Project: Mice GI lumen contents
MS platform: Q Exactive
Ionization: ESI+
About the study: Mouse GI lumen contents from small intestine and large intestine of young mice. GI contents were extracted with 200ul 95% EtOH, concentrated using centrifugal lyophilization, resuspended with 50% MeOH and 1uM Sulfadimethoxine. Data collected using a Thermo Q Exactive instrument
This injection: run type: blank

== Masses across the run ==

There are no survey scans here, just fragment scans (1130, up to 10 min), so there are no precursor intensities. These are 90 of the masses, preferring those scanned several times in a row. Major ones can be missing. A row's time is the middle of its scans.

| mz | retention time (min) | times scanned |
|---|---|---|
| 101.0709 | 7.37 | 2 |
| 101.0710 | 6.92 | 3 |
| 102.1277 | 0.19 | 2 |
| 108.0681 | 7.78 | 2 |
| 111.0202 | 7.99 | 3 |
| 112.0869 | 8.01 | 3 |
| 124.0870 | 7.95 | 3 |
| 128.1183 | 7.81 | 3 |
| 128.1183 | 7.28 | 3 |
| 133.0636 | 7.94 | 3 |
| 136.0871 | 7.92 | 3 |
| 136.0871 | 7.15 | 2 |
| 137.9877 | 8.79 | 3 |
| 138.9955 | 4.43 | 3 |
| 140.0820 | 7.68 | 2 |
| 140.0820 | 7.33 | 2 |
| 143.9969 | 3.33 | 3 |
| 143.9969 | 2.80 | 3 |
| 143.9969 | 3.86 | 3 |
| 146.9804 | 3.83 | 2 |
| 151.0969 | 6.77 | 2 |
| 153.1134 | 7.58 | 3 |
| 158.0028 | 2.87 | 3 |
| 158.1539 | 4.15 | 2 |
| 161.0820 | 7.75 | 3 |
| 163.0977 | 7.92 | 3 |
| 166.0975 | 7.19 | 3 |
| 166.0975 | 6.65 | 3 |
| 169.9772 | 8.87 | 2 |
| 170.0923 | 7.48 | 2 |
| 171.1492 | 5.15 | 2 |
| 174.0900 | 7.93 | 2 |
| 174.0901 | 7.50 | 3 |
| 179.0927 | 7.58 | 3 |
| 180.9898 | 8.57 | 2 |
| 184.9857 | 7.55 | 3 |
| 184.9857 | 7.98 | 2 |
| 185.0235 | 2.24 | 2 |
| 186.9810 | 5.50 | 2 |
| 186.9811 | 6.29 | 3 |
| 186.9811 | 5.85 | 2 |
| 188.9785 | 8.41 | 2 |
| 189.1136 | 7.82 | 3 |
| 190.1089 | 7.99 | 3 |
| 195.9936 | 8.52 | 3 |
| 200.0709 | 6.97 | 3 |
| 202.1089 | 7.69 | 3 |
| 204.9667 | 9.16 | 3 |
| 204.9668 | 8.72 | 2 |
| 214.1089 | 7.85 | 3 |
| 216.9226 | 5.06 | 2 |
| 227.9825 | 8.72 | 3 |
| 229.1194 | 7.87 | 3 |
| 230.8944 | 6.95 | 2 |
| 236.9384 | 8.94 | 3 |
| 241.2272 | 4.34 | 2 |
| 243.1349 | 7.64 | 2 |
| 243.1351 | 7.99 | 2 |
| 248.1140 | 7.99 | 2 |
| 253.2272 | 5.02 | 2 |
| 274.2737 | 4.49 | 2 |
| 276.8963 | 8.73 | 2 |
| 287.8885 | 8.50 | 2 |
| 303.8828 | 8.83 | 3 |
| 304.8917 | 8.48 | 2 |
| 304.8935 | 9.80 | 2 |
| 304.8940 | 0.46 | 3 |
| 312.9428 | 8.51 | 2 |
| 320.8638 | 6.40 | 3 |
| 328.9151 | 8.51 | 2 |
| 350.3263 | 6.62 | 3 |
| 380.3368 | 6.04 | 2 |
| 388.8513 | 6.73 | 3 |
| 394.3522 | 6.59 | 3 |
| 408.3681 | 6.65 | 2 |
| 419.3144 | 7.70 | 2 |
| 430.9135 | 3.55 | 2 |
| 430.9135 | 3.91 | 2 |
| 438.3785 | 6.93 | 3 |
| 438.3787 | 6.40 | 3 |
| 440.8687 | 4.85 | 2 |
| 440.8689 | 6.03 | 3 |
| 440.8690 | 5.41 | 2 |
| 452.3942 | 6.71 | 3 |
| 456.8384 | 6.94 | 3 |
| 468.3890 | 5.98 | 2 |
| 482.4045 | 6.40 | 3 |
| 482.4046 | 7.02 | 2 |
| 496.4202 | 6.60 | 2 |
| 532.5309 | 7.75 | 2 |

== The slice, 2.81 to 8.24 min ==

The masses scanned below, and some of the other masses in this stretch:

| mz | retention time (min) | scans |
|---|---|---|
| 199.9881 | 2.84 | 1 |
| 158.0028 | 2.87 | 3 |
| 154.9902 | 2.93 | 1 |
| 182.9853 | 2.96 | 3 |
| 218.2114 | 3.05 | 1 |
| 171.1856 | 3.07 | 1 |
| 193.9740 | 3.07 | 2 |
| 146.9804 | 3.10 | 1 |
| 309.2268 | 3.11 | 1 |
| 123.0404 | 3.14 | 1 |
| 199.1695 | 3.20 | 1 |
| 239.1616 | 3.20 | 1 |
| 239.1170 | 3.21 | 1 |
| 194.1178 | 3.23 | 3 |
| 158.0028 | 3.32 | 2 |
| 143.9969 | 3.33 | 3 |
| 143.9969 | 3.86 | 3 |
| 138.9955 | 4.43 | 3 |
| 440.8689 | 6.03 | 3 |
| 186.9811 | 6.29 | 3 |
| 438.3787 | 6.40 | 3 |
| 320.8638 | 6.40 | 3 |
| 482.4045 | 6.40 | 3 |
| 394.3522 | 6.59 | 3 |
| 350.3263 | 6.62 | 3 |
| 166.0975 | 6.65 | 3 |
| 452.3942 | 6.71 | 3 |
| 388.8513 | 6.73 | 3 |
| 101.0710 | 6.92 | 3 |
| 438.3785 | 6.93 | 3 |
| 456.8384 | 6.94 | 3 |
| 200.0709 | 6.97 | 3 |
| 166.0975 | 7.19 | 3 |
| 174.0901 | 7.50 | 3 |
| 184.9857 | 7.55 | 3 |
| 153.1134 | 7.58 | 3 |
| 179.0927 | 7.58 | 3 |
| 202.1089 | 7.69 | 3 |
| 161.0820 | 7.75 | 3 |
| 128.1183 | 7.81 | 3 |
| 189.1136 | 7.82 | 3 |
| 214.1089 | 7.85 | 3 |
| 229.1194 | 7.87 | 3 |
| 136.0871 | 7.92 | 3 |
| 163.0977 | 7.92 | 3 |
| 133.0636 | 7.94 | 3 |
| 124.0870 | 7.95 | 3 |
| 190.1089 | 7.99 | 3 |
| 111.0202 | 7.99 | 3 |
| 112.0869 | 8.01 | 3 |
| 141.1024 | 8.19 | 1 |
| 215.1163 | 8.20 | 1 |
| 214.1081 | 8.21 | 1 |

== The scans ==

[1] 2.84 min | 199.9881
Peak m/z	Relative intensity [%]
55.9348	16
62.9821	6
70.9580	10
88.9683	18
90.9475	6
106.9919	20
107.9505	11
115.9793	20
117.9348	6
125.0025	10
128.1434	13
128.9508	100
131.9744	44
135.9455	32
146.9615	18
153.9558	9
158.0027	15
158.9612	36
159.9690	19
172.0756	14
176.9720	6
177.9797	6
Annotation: Reads as inorganic or metal-containing ion. Confidence 0.80.

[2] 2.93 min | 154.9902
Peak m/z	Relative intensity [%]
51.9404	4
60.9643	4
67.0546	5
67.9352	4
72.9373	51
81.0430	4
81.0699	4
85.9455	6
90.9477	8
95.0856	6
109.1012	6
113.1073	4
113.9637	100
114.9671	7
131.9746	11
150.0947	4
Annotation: Reads as inorganic or metal-containing ion. Confidence 0.80.

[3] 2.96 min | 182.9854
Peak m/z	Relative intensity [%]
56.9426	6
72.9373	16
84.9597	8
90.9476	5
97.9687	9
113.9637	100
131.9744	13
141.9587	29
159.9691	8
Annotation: Reads as inorganic or metal-containing ion. Confidence 0.80.

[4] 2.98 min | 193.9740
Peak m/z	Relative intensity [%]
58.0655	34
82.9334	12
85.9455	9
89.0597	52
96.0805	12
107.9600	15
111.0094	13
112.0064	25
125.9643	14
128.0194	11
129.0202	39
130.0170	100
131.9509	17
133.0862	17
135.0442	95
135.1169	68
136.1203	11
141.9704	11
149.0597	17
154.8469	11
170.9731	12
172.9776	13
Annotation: Not annotated.

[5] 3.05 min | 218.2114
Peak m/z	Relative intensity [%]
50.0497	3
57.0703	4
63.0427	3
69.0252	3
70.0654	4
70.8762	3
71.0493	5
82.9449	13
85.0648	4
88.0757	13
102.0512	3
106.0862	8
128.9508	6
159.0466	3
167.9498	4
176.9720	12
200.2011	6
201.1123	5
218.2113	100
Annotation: Ion C12H28NO2+, likely [M+H]+ of C12H27NO2; structure open.

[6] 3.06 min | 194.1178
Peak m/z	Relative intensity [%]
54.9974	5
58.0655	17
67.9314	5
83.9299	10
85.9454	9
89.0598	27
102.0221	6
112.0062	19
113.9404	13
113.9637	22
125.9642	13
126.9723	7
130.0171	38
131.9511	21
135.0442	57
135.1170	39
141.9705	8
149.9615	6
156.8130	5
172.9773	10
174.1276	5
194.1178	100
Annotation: Best ion formula, uncertain: C11H16NO2+. This scan alone may not settle the call.

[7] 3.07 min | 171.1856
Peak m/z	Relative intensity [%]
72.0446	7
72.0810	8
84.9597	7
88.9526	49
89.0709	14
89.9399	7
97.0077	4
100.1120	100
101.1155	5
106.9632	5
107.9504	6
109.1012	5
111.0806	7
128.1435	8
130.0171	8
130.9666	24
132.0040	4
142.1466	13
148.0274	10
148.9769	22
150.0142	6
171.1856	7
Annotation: Ion C10H23N2+, likely [M+H]+ of C10H22N2; structure open. Confidence 0.77.
Assigned peaks:
  171.1856 = C10H23N2+ (precursor)
  128.1435 = C8H18N+ (C2H5N lost)
  100.1120 = C6H14N+ (C4H9N lost)
  72.0810 = C4H10N+ (C6H13N lost)

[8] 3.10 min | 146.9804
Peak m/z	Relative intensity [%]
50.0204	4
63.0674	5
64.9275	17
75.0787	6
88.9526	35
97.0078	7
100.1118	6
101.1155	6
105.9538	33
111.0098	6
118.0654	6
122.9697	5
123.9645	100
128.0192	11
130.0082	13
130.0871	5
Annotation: Reads as inorganic or metal-containing ion. Confidence 0.80.

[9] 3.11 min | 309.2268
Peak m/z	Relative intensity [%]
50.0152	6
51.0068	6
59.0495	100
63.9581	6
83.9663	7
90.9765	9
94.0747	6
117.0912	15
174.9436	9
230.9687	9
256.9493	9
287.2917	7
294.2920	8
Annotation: [M+H]+ of C15H32O6, probably PPG (5), CC(O)COC(C)COC(C)COC(C)COC(C)CO. Confidence 0.76. Class: Organooxygen compounds.
Candidates for C15H32O6 [M+H]+, with the chance of each:
  PPG (5), CC(O)COC(C)COC(C)COC(C)COC(C)CO (0.76)
  other (0.24)
Assigned peaks:
  117.0912 = C6H13O2+
  59.0495 = C3H7O+

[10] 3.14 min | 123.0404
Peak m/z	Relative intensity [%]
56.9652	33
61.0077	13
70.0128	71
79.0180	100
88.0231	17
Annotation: Reads as magnesium adduct ion (MgC4H7N2O+). Confidence 0.75.

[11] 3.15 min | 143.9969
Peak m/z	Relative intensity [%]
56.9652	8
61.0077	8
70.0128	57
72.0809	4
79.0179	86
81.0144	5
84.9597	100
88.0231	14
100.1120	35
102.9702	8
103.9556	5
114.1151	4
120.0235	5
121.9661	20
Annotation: Reads as inorganic or metal-containing ion. This scan alone may not settle the call. Confidence 0.78.

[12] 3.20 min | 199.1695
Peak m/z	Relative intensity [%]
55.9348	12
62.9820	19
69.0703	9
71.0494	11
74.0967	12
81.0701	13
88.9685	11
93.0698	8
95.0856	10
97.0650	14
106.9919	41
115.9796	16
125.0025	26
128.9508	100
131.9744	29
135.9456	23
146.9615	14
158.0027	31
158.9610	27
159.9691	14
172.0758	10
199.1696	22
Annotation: Ion C12H23O2+, likely [M+H]+ of C12H22O2; structure open. Much of the strong signal is not assigned to this ion.

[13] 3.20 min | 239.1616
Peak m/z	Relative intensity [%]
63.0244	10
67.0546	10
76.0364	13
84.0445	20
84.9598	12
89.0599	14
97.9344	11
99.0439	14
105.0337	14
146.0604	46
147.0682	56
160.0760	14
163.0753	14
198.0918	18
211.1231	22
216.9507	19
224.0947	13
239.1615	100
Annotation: Best ion formula, uncertain: C12H24NaO3+. The call may need more than this one scan.

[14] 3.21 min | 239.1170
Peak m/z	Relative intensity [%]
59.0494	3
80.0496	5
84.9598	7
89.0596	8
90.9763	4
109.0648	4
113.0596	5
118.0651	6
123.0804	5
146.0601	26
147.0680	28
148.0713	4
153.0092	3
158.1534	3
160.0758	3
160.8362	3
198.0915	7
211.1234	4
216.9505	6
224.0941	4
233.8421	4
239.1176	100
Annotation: Ion C15H15N2O+, likely [M+H]+ of C15H14N2O; structure open. This scan alone may not settle the call. Confidence 0.79.
Candidates for C15H14N2O [M+H]+, with the chance of each:
  1-methyl-3-(pyridin-4-ylmethyl)-3H-indol-2-one, CN1C(=O)C(Cc2ccncc2)c2ccccc21 (0.08)
  1-methyl-3-(pyridin-3-ylmethyl)-3H-indol-2-one, CN1C(=O)C(Cc2cccnc2)c2ccccc21 (0.03)
  other (0.89)
Assigned peaks:
  239.1176 = C15H15N2O+ (precursor)
  224.0941 = C14H12N2O+•
  211.1234 = C14H15N2+ (CO lost)
  198.0915 = C13H12NO+ (C2H3N lost)
  160.0758 = C10H10NO+ (C5H5N lost)
  147.0680 = C9H9NO+•
  146.0601 = C9H8NO+ (C6H7N lost)
  123.0804 = C8H11O+
  118.0651 = C8H8N+
  109.0648 = C7H9O+
  80.0496 = C5H6N+
  59.0494 = C3H7O+

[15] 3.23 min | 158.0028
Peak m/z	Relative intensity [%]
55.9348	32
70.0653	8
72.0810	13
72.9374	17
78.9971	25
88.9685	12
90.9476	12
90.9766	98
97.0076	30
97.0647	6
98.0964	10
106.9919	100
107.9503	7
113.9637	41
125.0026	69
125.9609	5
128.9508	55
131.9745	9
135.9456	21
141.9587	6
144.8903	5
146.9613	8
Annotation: Unknown.

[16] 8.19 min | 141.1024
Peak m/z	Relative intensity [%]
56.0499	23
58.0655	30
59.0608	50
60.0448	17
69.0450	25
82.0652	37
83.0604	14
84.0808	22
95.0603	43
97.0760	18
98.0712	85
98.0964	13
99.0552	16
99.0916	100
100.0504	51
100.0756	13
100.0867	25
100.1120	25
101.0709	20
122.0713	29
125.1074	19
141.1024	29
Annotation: Ion C7H13N2O+, likely [M+H]+ of C7H12N2O; structure open. Confidence 0.83.
Assigned peaks:
  141.1024 = C7H13N2O+ (precursor)
  101.0709 = C4H9N2O+ (C3H4 lost)
  100.0756 = C5H10NO+ (C2H3N lost)
  99.0916 = C5H11N2+ (C2H2O lost)
  99.0552 = C4H7N2O+ (C3H6 lost)
  98.0964 = C6H12N+ (HNCO lost)
  97.0760 = C5H9N2+ (C2H4O lost)
  95.0603 = C5H7N2+ (C2H6O lost)
  84.0808 = C5H10N+ (C2H3NO lost)
  83.0604 = C4H7N2+ (C3H6O lost)
  82.0652 = C5H8N+ (C2H5NO lost)
  69.0450 = C3H5N2+ (C4H8O lost)
  60.0448 = C2H6NO+ (C5H7N lost)
  59.0608 = C2H7N2+ (C5H6O lost)
  58.0655 = C3H8N+ (C4H5NO lost)
  56.0499 = C3H6N+ (C4H7NO lost)

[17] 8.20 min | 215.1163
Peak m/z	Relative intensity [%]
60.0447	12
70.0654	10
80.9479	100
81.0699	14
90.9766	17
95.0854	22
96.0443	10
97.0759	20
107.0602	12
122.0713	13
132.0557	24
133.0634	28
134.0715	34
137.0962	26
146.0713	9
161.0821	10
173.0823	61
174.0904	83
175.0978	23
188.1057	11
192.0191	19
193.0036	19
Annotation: Losses from the precursor: HCN to 188.1057.

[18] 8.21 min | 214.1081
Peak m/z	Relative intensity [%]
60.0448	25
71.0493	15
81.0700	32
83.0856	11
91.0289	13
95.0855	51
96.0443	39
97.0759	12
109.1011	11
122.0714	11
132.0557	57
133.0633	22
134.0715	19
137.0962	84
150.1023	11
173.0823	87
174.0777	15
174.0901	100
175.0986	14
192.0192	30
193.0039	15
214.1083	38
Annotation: Composition C11H12N5+; not identified further. This scan alone may not settle the call. Confidence 0.94.
Assigned peaks:
  214.1083 = C11H12N5+ (precursor)
  175.0986 = C9H11N4+ (C2HN lost)
  174.0901 = C9H10N4+•
  174.0777 = C8H8N5+ (C3H4 lost)
  173.0823 = C9H9N4+ (C2H3N lost)
  134.0715 = C7H8N3+ (C4H4N2 lost)
  133.0633 = C7H7N3+•
  132.0557 = C7H6N3+ (C4H6N2 lost)
  122.0714 = C6H8N3+ (C5H4N2 lost)
  97.0759 = C5H9N2+
  91.0289 = C5H3N2+
  81.0700 = C6H9+

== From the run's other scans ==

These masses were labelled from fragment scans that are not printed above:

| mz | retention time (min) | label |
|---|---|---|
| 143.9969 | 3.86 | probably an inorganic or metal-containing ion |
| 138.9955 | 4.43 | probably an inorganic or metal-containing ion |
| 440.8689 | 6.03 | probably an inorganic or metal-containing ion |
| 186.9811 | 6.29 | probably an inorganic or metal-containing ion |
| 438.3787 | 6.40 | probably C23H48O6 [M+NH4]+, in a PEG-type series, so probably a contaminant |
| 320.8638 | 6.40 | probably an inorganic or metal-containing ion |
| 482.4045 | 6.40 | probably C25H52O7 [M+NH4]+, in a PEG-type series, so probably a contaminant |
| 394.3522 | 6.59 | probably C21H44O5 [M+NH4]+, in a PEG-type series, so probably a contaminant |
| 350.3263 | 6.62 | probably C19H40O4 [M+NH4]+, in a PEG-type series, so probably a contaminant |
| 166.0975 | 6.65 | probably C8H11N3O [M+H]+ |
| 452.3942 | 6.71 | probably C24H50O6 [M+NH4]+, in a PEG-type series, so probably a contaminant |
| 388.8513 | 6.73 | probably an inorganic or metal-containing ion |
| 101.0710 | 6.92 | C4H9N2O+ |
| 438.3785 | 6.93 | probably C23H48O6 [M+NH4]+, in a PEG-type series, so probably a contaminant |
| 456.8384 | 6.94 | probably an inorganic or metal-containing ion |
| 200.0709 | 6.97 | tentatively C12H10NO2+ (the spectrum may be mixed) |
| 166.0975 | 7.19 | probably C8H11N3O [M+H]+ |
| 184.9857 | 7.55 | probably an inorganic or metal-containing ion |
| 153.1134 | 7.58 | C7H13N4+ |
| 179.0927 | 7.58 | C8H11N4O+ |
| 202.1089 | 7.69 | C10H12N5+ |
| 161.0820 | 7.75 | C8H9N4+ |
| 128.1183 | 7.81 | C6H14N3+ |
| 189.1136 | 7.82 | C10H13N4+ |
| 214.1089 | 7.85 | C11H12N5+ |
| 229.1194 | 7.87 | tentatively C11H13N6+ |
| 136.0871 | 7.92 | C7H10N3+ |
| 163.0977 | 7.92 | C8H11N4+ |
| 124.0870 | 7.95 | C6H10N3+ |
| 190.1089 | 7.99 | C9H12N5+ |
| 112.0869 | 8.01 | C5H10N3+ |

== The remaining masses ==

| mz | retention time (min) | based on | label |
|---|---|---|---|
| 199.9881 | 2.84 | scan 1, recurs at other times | probably an inorganic or metal-containing ion (perhaps background, or a peak's tail) |
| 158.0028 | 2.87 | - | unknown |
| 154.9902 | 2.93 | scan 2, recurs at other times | probably an inorganic or metal-containing ion (perhaps background, or a peak's tail) |
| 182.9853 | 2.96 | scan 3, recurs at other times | probably an inorganic or metal-containing ion (perhaps background, or a peak's tail) |
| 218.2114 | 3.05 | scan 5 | probably C12H27NO2 [M+H]+ |
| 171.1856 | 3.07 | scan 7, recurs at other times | probably C10H22N2 [M+H]+ (perhaps background, or a peak's tail) |
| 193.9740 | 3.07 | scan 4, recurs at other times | unknown (perhaps background, or a peak's tail) |
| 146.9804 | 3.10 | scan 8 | probably an inorganic or metal-containing ion |
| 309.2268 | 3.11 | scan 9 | likely PPG (5), C15H32O6 [M+H]+, usually a lab contaminant |
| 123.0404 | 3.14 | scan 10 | probably a magnesium adduct ion |
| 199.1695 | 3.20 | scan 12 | probably C12H22O2 [M+H]+ (the spectrum may be mixed) |
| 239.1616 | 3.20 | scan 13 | tentatively C12H24NaO3+ |
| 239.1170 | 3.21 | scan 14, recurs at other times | probably C15H14N2O [M+H]+ (perhaps background, or a peak's tail) |
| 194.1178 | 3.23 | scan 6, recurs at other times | tentatively C11H16NO2+ (perhaps background, or a peak's tail) |
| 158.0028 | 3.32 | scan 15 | unknown |
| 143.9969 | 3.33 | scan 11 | probably an inorganic or metal-containing ion |
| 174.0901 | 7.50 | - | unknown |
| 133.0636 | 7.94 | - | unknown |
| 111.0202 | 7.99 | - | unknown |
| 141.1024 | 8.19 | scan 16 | probably C7H12N2O [M+H]+ |
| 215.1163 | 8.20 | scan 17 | unknown |
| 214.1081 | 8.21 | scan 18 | probably C11H12N5+ |